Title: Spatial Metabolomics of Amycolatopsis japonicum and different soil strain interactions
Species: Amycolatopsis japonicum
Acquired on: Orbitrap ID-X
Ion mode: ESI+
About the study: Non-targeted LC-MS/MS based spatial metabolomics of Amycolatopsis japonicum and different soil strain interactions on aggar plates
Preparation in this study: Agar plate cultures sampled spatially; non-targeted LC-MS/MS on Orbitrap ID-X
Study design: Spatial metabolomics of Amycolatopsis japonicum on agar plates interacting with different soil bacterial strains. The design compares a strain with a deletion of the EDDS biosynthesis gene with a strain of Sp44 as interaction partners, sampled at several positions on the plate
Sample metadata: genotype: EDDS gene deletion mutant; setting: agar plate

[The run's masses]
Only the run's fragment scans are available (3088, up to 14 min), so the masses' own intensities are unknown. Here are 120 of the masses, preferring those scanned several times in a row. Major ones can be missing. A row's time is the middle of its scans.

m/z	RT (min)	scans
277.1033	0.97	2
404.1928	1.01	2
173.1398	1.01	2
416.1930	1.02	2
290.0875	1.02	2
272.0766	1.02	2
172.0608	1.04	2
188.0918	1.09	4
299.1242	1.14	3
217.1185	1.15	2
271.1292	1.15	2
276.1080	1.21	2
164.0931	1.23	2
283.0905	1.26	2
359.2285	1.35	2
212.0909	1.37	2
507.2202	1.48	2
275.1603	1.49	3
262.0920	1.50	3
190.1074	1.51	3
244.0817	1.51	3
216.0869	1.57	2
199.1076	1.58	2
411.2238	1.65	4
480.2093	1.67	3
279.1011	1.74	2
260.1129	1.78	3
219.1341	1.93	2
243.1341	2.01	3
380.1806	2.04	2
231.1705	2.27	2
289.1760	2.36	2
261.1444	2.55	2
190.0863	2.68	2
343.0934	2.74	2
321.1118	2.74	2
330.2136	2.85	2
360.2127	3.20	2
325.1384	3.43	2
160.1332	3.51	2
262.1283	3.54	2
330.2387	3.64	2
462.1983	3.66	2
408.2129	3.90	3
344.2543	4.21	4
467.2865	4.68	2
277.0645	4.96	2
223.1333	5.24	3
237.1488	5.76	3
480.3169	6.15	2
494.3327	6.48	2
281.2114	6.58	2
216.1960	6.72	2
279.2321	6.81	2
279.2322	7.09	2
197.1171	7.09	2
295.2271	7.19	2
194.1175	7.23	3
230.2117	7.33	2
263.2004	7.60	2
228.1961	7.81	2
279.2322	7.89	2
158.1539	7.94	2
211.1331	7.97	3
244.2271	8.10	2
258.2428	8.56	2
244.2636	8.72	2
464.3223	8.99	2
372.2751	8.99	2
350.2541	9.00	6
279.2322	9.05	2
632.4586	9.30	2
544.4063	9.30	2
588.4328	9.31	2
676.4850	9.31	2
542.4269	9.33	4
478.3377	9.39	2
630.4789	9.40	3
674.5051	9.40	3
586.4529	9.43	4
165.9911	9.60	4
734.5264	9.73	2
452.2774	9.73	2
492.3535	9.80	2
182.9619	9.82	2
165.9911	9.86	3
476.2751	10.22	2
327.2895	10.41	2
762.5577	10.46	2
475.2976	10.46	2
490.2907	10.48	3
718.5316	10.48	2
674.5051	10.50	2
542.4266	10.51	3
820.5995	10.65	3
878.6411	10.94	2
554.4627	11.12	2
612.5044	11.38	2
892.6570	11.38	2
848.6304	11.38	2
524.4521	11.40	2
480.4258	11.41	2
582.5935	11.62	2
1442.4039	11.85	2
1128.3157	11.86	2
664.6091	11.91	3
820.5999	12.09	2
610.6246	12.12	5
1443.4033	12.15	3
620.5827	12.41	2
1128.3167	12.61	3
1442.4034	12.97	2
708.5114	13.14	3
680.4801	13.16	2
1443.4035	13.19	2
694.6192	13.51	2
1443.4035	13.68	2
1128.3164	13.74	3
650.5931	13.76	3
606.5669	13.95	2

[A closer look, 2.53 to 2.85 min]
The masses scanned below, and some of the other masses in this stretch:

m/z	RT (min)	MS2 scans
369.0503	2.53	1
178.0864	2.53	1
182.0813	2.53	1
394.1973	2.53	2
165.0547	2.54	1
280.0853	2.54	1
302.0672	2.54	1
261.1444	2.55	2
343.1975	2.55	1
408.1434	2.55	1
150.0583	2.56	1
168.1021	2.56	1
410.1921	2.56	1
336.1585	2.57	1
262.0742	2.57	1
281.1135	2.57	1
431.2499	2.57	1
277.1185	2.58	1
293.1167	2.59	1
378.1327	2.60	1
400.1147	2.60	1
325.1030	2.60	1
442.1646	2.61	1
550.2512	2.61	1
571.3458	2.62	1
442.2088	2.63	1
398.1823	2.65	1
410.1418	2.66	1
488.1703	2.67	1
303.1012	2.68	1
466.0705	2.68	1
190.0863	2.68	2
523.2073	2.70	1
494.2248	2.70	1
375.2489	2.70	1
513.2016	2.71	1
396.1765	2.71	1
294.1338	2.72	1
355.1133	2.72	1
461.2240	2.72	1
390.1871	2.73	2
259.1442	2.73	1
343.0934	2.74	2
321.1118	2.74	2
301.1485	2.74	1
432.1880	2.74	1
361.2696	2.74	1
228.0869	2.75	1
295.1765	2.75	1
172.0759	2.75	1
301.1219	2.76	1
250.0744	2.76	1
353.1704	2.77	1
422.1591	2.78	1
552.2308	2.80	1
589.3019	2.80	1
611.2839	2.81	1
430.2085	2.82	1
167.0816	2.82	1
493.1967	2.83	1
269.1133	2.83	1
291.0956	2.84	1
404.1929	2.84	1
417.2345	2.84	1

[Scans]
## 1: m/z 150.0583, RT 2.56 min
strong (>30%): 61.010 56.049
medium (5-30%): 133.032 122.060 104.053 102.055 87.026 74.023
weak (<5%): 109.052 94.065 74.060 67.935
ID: C5H11NO2S, seen as [M+H]+. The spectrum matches Methionine, CSCCC(N)C(=O)O (MSI level 2).
Peaks: m/z 56.049 C3H6N+ (C2H6O2S lost) | m/z 61.010 C2H5S+ (C3H7NO2 lost) | m/z 74.023 C2H4NO2+ (C3H8S lost) | m/z 74.060 C3H8NO+ (C2H4OS lost) | m/z 87.026 C4H7S+ (CH5NO2 lost) | m/z 102.055 C4H8NO2+ (CH4S lost) | m/z 104.053 C4H10NS+ (CH2O2 lost) | m/z 133.032 C5H9O2S+ (NH3 lost)

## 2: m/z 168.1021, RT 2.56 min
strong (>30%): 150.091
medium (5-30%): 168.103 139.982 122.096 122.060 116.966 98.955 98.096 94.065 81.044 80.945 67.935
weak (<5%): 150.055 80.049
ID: Tentative composition C9H14NO2+. Another ion of the same compound would help confirm this.
Peaks: m/z 94.065 C6H8N+ (C3H6O2 lost) | m/z 98.096 C6H12N+ (C3H2O2 lost) | m/z 122.060 C7H8NO+ (C2H6O lost) | m/z 122.096 C8H12N+ (CH2O2 lost) | m/z 150.091 C9H12NO+ (H2O lost) | m/z 168.103 C9H14NO2+ (precursor)

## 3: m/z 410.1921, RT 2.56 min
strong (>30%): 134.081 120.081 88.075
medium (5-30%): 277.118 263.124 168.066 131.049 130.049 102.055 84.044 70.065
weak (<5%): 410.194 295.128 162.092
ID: Likely formula C19H27N3O7 ([M+H]+, ion C19H28N3O7+).
Peaks: m/z 70.065 C4H8N+ | m/z 84.044 C4H6NO+ | m/z 88.075 C4H10NO+ | m/z 102.055 C4H8NO2+ | m/z 120.081 C8H10N+ | m/z 130.049 C5H8NO3+ | m/z 131.049 C9H7O+ | m/z 134.081 C5H12NO3+ | m/z 162.092 C10H12NO+ | m/z 168.066 C8H10NO3+ | m/z 263.124 C10H19N2O6+ | m/z 277.118 C14H17N2O4+ | m/z 295.128 C14H19N2O5+ | m/z 410.194 C19H28N3O7+ (precursor)

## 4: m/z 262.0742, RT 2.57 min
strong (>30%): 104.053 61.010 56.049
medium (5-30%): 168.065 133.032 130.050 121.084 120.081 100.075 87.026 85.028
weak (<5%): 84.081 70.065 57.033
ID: Ion formula C10H16NO5S+; adduct and structure open.
Candidates for C10H15NO5S [M+H]+, with the chance of each: 0.05 CSCCC(NC(=O)C1CCC(=O)O1)C(=O)O (in silico) | 0.05 CSCCC(NC(=O)C1=COCCO1)C(=O)O | 0.04 CSCCC(NC(=O)CCC(=O)C=O)C(=O)O (in silico) | 0.86 not listed
Peaks: m/z 56.049 C3H6N+ | m/z 61.010 C2H5S+ | m/z 85.028 C4H5O2+ | m/z 87.026 C4H7S+ | m/z 100.075 C5H10NO+ | m/z 104.053 C4H10NS+ | m/z 120.081 C8H10N+ | m/z 130.050 C5H8NO3+ | m/z 133.032 C5H9O2S+ | m/z 168.065 C8H10NO3+ (C2H6O2S lost)

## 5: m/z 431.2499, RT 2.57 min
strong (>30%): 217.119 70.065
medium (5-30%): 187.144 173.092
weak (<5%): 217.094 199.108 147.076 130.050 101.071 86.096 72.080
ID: Likely formula C19H34N4O7 ([M+H]+, ion C19H35N4O7+). Likely class: Polypeptides.
Candidates for C19H34N4O7 [M+H]+, with the chance of each: 0.20 CCC(C)C(N)C(=O)NC(C(=O)N1CCCC1C(=O)NC(C(=O)O)C(C)O)C(C)O (in silico) | 0.80 not listed
Peaks: m/z 70.065 C4H8N+ | m/z 86.096 C5H12N+ | m/z 173.092 C7H13N2O3+ | m/z 187.144 C9H19N2O2+ | m/z 199.108 C9H15N2O3+ | m/z 217.119 C9H17N2O4+

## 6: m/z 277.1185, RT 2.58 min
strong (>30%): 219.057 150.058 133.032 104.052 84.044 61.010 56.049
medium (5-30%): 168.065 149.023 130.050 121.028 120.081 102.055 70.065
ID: Tentative composition C14H17N2O4+. This scan alone may not settle the call. Much of the strong signal is not assigned to this ion.

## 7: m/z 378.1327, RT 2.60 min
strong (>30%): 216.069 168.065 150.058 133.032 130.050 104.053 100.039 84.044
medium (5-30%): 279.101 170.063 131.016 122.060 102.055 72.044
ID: Likely formula C14H23N3O7S ([M+H]+, ion C14H24N3O7S+). Likely class: Carboxylic acids and derivatives.
Candidates for C14H23N3O7S [M+H]+, with the chance of each: 0.19 CSCCC(NC(=O)CCC(NC(=O)CNC(C)=O)C(=O)O)C(=O)O (in silico) | 0.81 not listed
Peaks: m/z 72.044 C3H6NO+ | m/z 84.044 C4H6NO+ | m/z 100.039 C4H6NO2+ | m/z 102.055 C4H8NO2+ | m/z 104.053 C4H10NS+ | m/z 122.060 C7H8NO+ | m/z 130.050 C5H8NO3+ | m/z 131.016 C5H7O2S+ | m/z 133.032 C5H9O2S+ | m/z 150.058 C5H12NO2S+ | m/z 168.065 C8H10NO3+ | m/z 170.063 C8H12NOS+ | m/z 216.069 C9H14NO3S+ | m/z 279.101 C10H19N2O5S+ (C4H5NO2 lost)

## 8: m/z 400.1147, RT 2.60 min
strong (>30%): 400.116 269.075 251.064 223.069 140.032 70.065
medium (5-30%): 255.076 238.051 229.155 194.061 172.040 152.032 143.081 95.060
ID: Elutes with scan 7, and together they fit one molecule, C14H23N3O7S, as [M+H]+ there and [M+Na]+ here. The ion is then C14H23N3NaO7S+.
Peaks: m/z 70.065 C4H8N+ | m/z 95.060 C5H7N2+ | m/z 140.032 C4H7NNaO3+ | m/z 143.081 C6H11N2O2+ | m/z 152.032 C5H7NNaO3+ | m/z 172.040 C5H11NNaO2S+ | m/z 194.061 C8H13NNaOS+ | m/z 223.069 C8H12N2NaO4+ | m/z 229.155 C11H21N2O3+ | m/z 238.051 C9H13NNaO3S+ | m/z 251.064 C9H12N2NaO5+ | m/z 255.076 C9H16N2NaO3S+ | m/z 269.075 C9H14N2NaO6+ | m/z 400.116 C14H23N3NaO7S+ (precursor)

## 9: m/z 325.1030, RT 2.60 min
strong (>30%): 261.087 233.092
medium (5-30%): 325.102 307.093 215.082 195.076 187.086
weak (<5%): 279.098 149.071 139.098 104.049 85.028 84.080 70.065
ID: Likely formula C14H16N2O7 ([M+H]+, ion C14H17N2O7+).
Peaks: m/z 85.028 C4H5O2+ | m/z 104.049 C7H6N+ | m/z 149.071 C8H9N2O+ | m/z 187.086 C11H11N2O+ | m/z 195.076 C9H11N2O3+ | m/z 215.082 C12H11N2O2+ | m/z 233.092 C12H13N2O3+ (C2H4O4 lost) | m/z 261.087 C13H13N2O4+ (CH2O2 + H2O lost) | m/z 279.098 C13H15N2O5+ (CH2O2 lost) | m/z 307.093 C14H15N2O6+ (H2O lost) | m/z 325.102 C14H17N2O7+ (precursor)

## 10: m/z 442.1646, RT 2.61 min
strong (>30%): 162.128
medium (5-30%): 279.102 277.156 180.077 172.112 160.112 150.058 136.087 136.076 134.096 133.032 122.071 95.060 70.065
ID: Likely formula C19H27N3O7S ([M+H]+, ion C19H28N3O7S+). Likely class: Carboxylic acids and derivatives.
Candidates for C19H27N3O7S [M+H]+, with the chance of each: 0.16 CSCCC(NC(=O)CCC(NC(=O)C(N)Cc1ccc(O)cc1)C(=O)O)C(=O)O (in silico) | 0.05 Tyr-Glu-Met, CSCCC(NC(=O)C(CCC(=O)O)NC(=O)C(N)Cc1ccc(O)cc1)C(=O)O | 0.79 not listed
Peaks: m/z 70.065 C4H8N+ | m/z 95.060 C5H7N2+ | m/z 122.071 C6H8N3+ | m/z 133.032 C5H9O2S+ | m/z 134.096 C9H12N+ | m/z 136.076 C8H10NO+ | m/z 136.087 C7H10N3+ | m/z 150.058 C5H12NO2S+ | m/z 160.112 C11H14N+ | m/z 162.128 C11H16N+ | m/z 172.112 C12H14N+ | m/z 180.077 C8H10N3O2+ | m/z 279.102 C18H15O3+

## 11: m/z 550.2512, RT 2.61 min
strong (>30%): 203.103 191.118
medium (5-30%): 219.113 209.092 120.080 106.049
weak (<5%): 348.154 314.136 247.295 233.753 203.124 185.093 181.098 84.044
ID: Likely formula C25H35N5O9 ([M+H]+, ion C25H36N5O9+). Likely class: Polypeptides.
Candidates for C25H35N5O9 [M+H]+, with the chance of each: 0.15 CC(N)C(=O)NC(Cc1ccccc1)C(=O)NC(CCC(=O)O)C(=O)N1CCCC1C(=O)NC(CO)C(=O)O (in silico) | 0.03 CC(NC(=O)C(N)Cc1ccccc1)C(=O)NC(CCC(=O)O)C(=O)N1CCCC1C(=O)NC(CO)C(=O)O (in silico) | 0.82 not listed
Peaks: m/z 106.049 C3H8NO3+ | m/z 120.080 C8H10N+ | m/z 191.118 C11H15N2O+ | m/z 203.103 C8H15N2O4+ | m/z 209.092 C10H13N2O3+ | m/z 219.113 C12H15N2O2+

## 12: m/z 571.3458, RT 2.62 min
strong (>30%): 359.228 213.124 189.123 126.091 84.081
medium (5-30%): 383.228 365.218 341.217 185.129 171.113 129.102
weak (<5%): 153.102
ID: Likely formula C26H46N6O8 ([M+H]+, ion C26H47N6O8+).
Candidates for C26H46N6O8 [M+H]+, with the chance of each: 0.49 CC(=O)NCCCCC(NC(=O)C(CCCCNC(C)=O)NC(=O)C(CCCCNC(C)=O)NC(C)=O)C(=O)O | 0.06 2,6-bis(2,6-diacetamidohexanoylamino)hexanoic acid, CC(=O)NCCCCC(NC(C)=O)C(=O)NCCCCC(NC(=O)C(CCCCNC(C)=O)NC(C)=O)C(=O)O | 0.45 not listed
Peaks: m/z 84.081 C5H10N+ | m/z 126.091 C7H12NO+ | m/z 129.102 C6H13N2O+ | m/z 171.113 C8H15N2O2+ | m/z 185.129 C9H17N2O2+ | m/z 189.123 C8H17N2O3+ | m/z 213.124 C10H17N2O3+ | m/z 359.228 C16H31N4O5+ | m/z 383.228 C18H31N4O5+

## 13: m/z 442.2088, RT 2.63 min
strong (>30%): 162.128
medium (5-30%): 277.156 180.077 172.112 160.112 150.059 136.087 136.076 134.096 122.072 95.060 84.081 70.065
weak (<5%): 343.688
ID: By mass alone: 172.112 C12H14N+, 162.128 C11H16N+, 160.112 C11H14N+, 136.076 C8H10NO+, 134.096 C9H12N+, 95.060 C5H7N2+, 84.081 C5H10N+, 70.065 C4H8N+. Formula: undetermined. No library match.

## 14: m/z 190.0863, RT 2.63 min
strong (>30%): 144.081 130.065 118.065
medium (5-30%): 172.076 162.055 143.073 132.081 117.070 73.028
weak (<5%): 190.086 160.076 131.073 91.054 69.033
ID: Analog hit: Indolelactic acid | O=C(O)C(O)Cc1c[nH]c2ccccc12 | [M+H]+ | delta -15.9949 | -O. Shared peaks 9, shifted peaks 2. Formula C11H11NO2, [M+H]+. The scaffold is a hypothesis.
Peaks: m/z 91.054 C7H7+ (C4H5NO2 lost) | m/z 117.070 C9H9+ (C2H3NO2 lost) | m/z 118.065 C8H8N+ (C3H4O2 lost) | m/z 130.065 C9H8N+ (C2H4O2 lost) | m/z 132.081 C9H10N+ (C2H2O2 lost) | m/z 144.081 C10H10N+ (CH2O2 lost) | m/z 160.076 C10H10NO+ (CH2O lost) | m/z 172.076 C11H10NO+ (H2O lost) | m/z 190.086 C11H12NO2+ (precursor)

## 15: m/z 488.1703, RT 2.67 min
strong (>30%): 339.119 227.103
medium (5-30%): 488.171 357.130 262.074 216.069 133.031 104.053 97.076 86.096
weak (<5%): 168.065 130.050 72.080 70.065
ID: By mass alone: 97.076 C5H9N2+, 86.096 C5H12N+. Candidate ion formulas, none certain: C20H30N3O9S+ 0.38. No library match.

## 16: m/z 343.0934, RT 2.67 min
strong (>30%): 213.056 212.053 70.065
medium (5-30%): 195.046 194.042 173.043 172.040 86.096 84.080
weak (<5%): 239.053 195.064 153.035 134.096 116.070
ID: Likely formula C12H20N2O6S ([M+Na]+, ion C12H20N2NaO6S+). This scan alone may not settle the call.
Candidates for C12H20N2O6S [M+Na]+, with the chance of each: 0.16 CSCCC(NC(=O)CCC(NC(C)=O)C(=O)O)C(=O)O (in silico) | 0.84 not listed
Peaks: m/z 70.065 C4H8N+ | m/z 84.080 C5H10N+ | m/z 86.096 C5H12N+ | m/z 172.040 C5H11NNaO2S+ | m/z 173.043 C7H9O5+ | m/z 194.042 C7H9NNaO4+ | m/z 195.046 C8H12NaO2S+ | m/z 195.064 C10H11O4+ | m/z 212.053 C7H11NNaO5+

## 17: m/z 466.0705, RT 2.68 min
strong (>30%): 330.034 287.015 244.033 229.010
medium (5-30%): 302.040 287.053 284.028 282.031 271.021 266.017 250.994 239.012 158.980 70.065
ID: Candidate ion formulas, none certain: C22H16N3O7S+ 0.64. If right, neutral C22H15N3O7S, [M+H]+. Under C22H16N3O7S+: assigned ions: 302.040 C13H8N3O6+, 287.053 C19H11OS+. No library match.

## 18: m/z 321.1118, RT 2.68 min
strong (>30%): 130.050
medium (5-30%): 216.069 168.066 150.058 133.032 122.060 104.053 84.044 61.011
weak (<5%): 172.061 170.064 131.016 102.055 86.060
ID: Comes out with scan 16, and together they fit one molecule, C12H20N2O6S, as [M+Na]+ there and [M+H]+ here. That would make the ion C12H21N2O6S+.
Candidates for C12H20N2O6S [M+H]+, with the chance of each: 0.22 CSCCC(NC(=O)CCC(NC(C)=O)C(=O)O)C(=O)O (in silico) | 0.78 not listed
Peaks: m/z 61.011 C2H5S+ | m/z 84.044 C4H6NO+ | m/z 104.053 C4H10NS+ | m/z 122.060 C7H8NO+ | m/z 130.050 C5H8NO3+ | m/z 133.032 C5H9O2S+ | m/z 150.058 C5H12NO2S+ | m/z 168.066 C8H10NO3+ | m/z 216.069 C9H14NO3S+

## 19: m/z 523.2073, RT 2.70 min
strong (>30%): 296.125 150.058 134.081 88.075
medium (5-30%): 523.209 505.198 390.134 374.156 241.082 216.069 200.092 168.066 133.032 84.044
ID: By mass alone: 168.066 C8H10NO3+, 134.081 C5H12NO3+, 88.075 C4H10NO+, 84.044 C4H6NO+. Candidate ion formulas, none certain: C20H35N4O10S+ 0.25. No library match.

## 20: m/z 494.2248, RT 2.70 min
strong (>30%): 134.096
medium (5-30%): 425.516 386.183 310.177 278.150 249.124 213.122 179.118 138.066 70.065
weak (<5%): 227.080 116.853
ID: By mass alone: 138.066 C6H8N3O+, 134.096 C9H12N+, 70.065 C4H8N+. Formula: undetermined. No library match.

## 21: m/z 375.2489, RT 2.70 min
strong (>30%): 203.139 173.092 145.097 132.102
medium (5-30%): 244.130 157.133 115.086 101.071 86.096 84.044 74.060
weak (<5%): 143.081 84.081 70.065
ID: Candidate ion formulas, none certain: C18H35N2O6+ 0.73. If right, neutral C18H34N2O6, [M+H]+. Under C18H35N2O6+: fragment formulas: 203.139 C9H19N2O3+, 173.092 C7H13N2O3+, 157.133 C8H17N2O+, 145.097 C6H13N2O2+, 132.102 C6H14NO2+, 115.086 C5H11N2O+, 101.071 C4H9N2O+, 86.096 C5H12N+, 84.044 C4H6NO+, 74.060 C3H8NO+. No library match.

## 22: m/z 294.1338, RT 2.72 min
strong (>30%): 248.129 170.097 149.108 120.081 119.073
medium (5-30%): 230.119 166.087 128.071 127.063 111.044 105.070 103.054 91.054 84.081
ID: Likely formula C15H19NO5 ([M+H]+, ion C15H20NO5+). Likely class: Carboxylic acids and derivatives.
Peaks: m/z 84.081 C5H10N+ | m/z 91.054 C7H7+ | m/z 103.054 C8H7+ | m/z 105.070 C8H9+ | m/z 111.044 C6H7O2+ | m/z 119.073 C8H9N+• | m/z 120.081 C8H10N+ | m/z 128.071 C6H10NO2+ | m/z 170.097 C12H12N+

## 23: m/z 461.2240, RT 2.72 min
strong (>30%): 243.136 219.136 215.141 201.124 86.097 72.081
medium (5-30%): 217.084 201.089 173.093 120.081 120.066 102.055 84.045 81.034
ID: Likely formula C19H32N4O9 ([M+H]+, ion C19H33N4O9+). This scan alone may not settle the call.
Peaks: m/z 72.081 C4H10N+ | m/z 81.034 C5H5O+ | m/z 84.045 C4H6NO+ | m/z 86.097 C5H12N+ | m/z 102.055 C4H8NO2+ | m/z 120.066 C4H10NO3+ | m/z 120.081 C8H10N+ | m/z 201.089 C11H11N3O+• | m/z 215.141 C13H17N3+• | m/z 217.084 C11H11N3O2+• | m/z 219.136 C12H17N3O+• | m/z 243.136 C14H17N3O+•

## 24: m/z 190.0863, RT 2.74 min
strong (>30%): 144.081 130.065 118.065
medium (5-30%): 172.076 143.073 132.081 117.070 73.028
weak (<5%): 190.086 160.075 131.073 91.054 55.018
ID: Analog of Indolelactic acid (O=C(O)C(O)Cc1c[nH]c2ccccc12); mass difference -15.9949, -O. 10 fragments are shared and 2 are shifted. Likely C11H11NO2, observed as [M+H]+. The formula is firmer than the structure.
Peaks: m/z 91.054 C7H7+ (C4H5NO2 lost) | m/z 117.070 C9H9+ (C2H3NO2 lost) | m/z 118.065 C8H8N+ (C3H4O2 lost) | m/z 130.065 C9H8N+ (C2H4O2 lost) | m/z 132.081 C9H10N+ (C2H2O2 lost) | m/z 144.081 C10H10N+ (CH2O2 lost) | m/z 160.075 C10H10NO+ (CH2O lost) | m/z 172.076 C11H10NO+ (H2O lost) | m/z 190.086 C11H12NO2+ (precursor)

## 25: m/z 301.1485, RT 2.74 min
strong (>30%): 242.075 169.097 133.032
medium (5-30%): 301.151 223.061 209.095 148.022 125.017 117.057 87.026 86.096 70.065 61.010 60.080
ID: Losses from the precursor: C3H9N to 242.075. By mass alone: 86.096 C5H12N+, 70.065 C4H8N+, 60.080 C3H10N+. Formula: undetermined. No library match.

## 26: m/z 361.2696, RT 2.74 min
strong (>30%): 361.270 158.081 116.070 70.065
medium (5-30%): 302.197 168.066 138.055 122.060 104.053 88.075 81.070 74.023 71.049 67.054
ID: Tentative composition C18H37N2O5+.
Peaks: m/z 67.054 C5H7+ | m/z 70.065 C4H8N+ | m/z 71.049 C4H7O+ | m/z 74.023 C2H4NO2+ | m/z 81.070 C6H9+ | m/z 88.075 C4H10NO+ | m/z 116.070 C5H10NO2+ | m/z 122.060 C7H8NO+ | m/z 138.055 C7H8NO2+ | m/z 158.081 C7H12NO3+ | m/z 168.066 C8H10NO3+ | m/z 361.270 C18H37N2O5+ (precursor)

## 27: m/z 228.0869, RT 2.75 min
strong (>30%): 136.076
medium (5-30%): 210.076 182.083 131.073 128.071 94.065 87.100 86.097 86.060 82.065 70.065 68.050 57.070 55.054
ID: Ion formula C10H14NO5+; adduct and structure open.

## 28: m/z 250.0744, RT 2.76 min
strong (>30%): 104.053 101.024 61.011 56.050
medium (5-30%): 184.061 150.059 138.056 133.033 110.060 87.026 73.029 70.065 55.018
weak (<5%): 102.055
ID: Likely N-succinyl methionine, CSCCC(NC(=O)CCC(=O)O)C(=O)O (C9H15NO5S, [M+H]+).
Candidates for C9H15NO5S [M+H]+, with the chance of each: 0.74 N-succinyl methionine, CSCCC(NC(=O)CCC(=O)O)C(=O)O | 0.26 not listed
Peaks: m/z 55.018 C3H3O+ | m/z 56.050 C3H6N+ | m/z 61.011 C2H5S+ | m/z 70.065 C4H8N+ | m/z 73.029 C3H5O2+ | m/z 87.026 C4H7S+ | m/z 101.024 C4H5O3+ (piece *C(=O)CCC(=O)O) | m/z 102.055 C4H8NO2+ | m/z 104.053 C4H10NS+ | m/z 110.060 C6H8NO+ | m/z 150.059 C5H12NO2S+ (piece *NC(CCSC)C(=O)O)

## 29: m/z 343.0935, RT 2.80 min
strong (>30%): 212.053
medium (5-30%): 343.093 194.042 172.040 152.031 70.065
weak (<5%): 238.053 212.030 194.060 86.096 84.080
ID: Likely formula C12H20N2O6S ([M+Na]+, ion C12H20N2NaO6S+). Likely class: Carboxylic acids and derivatives.
Candidates for C12H20N2O6S [M+Na]+, with the chance of each: 0.20 CSCCC(NC(=O)CCC(NC(C)=O)C(=O)O)C(=O)O (in silico) | 0.03 CSCCC(NC(=O)C(CCC(=O)O)NC(C)=O)C(=O)O (in silico) | 0.77 not listed
Peaks: m/z 70.065 C4H8N+ | m/z 86.096 C5H12N+ | m/z 152.031 C5H7NNaO3+ | m/z 172.040 C5H11NNaO2S+ | m/z 194.042 C7H9NNaO4+ | m/z 212.053 C7H11NNaO5+ | m/z 343.093 C12H20N2NaO6S+ (precursor)

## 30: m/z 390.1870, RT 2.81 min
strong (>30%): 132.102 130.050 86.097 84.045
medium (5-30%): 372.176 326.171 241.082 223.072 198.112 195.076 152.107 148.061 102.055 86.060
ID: Likely formula C16H27N3O8 ([M+H]+, ion C16H28N3O8+). Likely class: Carboxylic acids and derivatives.
Peaks: m/z 84.045 C4H6NO+ | m/z 86.060 C4H8NO+ | m/z 86.097 C5H12N+ | m/z 102.055 C4H8NO2+ | m/z 130.050 C5H8NO3+ | m/z 132.102 C6H14NO2+ | m/z 148.061 C5H10NO4+ | m/z 152.107 C9H14NO+ | m/z 195.076 C9H11N2O3+ | m/z 198.112 C10H16NO3+ | m/z 241.082 C10H13N2O5+ | m/z 326.171 C15H24N3O5+ (CH2O2 + H2O lost) | m/z 372.176 C16H26N3O7+ (H2O lost)

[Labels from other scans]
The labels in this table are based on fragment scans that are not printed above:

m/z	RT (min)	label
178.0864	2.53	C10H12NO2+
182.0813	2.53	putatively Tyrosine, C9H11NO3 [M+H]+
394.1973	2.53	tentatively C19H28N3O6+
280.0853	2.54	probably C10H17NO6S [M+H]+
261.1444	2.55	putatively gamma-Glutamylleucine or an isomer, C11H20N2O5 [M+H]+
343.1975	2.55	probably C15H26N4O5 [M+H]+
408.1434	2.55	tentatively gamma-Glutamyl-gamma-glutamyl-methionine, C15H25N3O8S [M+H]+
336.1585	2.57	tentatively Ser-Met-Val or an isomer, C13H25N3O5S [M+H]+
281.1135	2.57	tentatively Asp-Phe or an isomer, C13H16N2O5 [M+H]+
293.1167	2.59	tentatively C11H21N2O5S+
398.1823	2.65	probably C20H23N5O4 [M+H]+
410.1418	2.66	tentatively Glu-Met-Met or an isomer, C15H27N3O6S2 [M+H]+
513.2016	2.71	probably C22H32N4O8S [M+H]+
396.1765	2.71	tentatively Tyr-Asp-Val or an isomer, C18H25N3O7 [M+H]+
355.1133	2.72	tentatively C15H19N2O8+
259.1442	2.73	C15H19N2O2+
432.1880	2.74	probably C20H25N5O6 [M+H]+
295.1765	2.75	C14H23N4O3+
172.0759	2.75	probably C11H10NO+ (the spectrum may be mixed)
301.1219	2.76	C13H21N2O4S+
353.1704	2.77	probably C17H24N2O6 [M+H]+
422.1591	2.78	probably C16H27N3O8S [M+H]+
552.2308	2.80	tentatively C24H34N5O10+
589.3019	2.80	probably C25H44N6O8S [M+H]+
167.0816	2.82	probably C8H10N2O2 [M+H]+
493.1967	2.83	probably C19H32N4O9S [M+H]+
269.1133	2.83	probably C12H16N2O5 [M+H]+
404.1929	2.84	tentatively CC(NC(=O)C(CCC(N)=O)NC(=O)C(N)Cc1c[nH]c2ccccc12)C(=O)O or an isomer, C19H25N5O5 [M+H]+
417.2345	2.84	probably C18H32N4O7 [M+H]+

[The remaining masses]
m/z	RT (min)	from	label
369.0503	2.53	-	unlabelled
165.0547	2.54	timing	probably [M+H-NH3]+ of the molecule that gives 182.0813 (putatively Tyrosine)
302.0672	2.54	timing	probably [M+Na]+ of the molecule that gives 280.0853 (C10H17NO6S)
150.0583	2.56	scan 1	putatively Methionine, C5H11NO2S [M+H]+
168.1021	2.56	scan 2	tentatively C9H14NO2+
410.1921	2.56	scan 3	probably C19H27N3O7 [M+H]+
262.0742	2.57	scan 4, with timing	probably [M+H-H2O]+ of the molecule that gives 280.0853 (C10H17NO6S)
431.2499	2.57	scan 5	probably C19H34N4O7 [M+H]+
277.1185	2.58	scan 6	tentatively C14H17N2O4+ (the spectrum may be mixed)
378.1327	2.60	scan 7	probably C14H23N3O7S [M+H]+
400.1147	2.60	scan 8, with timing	probably [M+Na]+ of the molecule that gives 378.1327 (C14H23N3O7S)
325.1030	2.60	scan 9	probably C14H16N2O7 [M+H]+
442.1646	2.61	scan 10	probably C19H27N3O7S [M+H]+
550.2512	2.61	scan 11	probably C25H35N5O9 [M+H]+
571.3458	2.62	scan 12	probably C26H46N6O8 [M+H]+
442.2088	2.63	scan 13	unlabelled
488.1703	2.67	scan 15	unlabelled
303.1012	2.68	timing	probably [M+H-H2O]+ of the molecule that gives 321.1118 (C12H20N2O6S)
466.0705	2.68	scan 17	unlabelled
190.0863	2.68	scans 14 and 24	probably C11H11NO2 [M+H]+
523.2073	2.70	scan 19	unlabelled
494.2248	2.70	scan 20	unlabelled
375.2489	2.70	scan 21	unlabelled
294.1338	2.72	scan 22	probably C15H19NO5 [M+H]+
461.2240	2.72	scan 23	probably C19H32N4O9 [M+H]+
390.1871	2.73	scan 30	probably C16H27N3O8 [M+H]+
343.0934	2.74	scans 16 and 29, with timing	probably [M+Na]+ of the molecule that gives 321.1118 (C12H20N2O6S)
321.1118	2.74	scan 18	probably C12H20N2O6S [M+H]+
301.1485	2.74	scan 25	unlabelled
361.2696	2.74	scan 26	tentatively C18H37N2O5+
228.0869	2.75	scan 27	probably C10H14NO5+
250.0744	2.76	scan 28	likely N-succinyl methionine, C9H15NO5S [M+H]+
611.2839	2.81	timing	probably [M+Na]+ of the molecule that gives 589.3019 (C25H44N6O8S)
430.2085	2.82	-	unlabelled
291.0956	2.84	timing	probably [M+Na]+ of the molecule that gives 269.1133 (C12H16N2O5)

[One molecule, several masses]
- At 2.53 min, 2 masses probably come from one molecule, putatively Tyrosine (C9H11NO3): 182.0813 [M+H]+ and 165.0547 [M+H-NH3]+.
- At 2.54 min, 3 masses probably come from one molecule, C10H17NO6S: 280.0853 [M+H]+, 302.0672 [M+Na]+ and 262.0742 [M+H-H2O]+.
- At 2.60 min, 2 masses probably come from one molecule, C14H23N3O7S: 378.1327 [M+H]+ and 400.1147 [M+Na]+.
- At 2.74 min, 3 masses probably come from one molecule, C12H20N2O6S: 321.1118 [M+H]+, 343.0934 [M+Na]+ and 303.1012 [M+H-H2O]+.
- At 2.80 min, 2 masses probably come from one molecule, C25H44N6O8S: 589.3019 [M+H]+ and 611.2839 [M+Na]+.
- At 2.83 min, 2 masses probably come from one molecule, C12H16N2O5: 269.1133 [M+H]+ and 291.0956 [M+Na]+.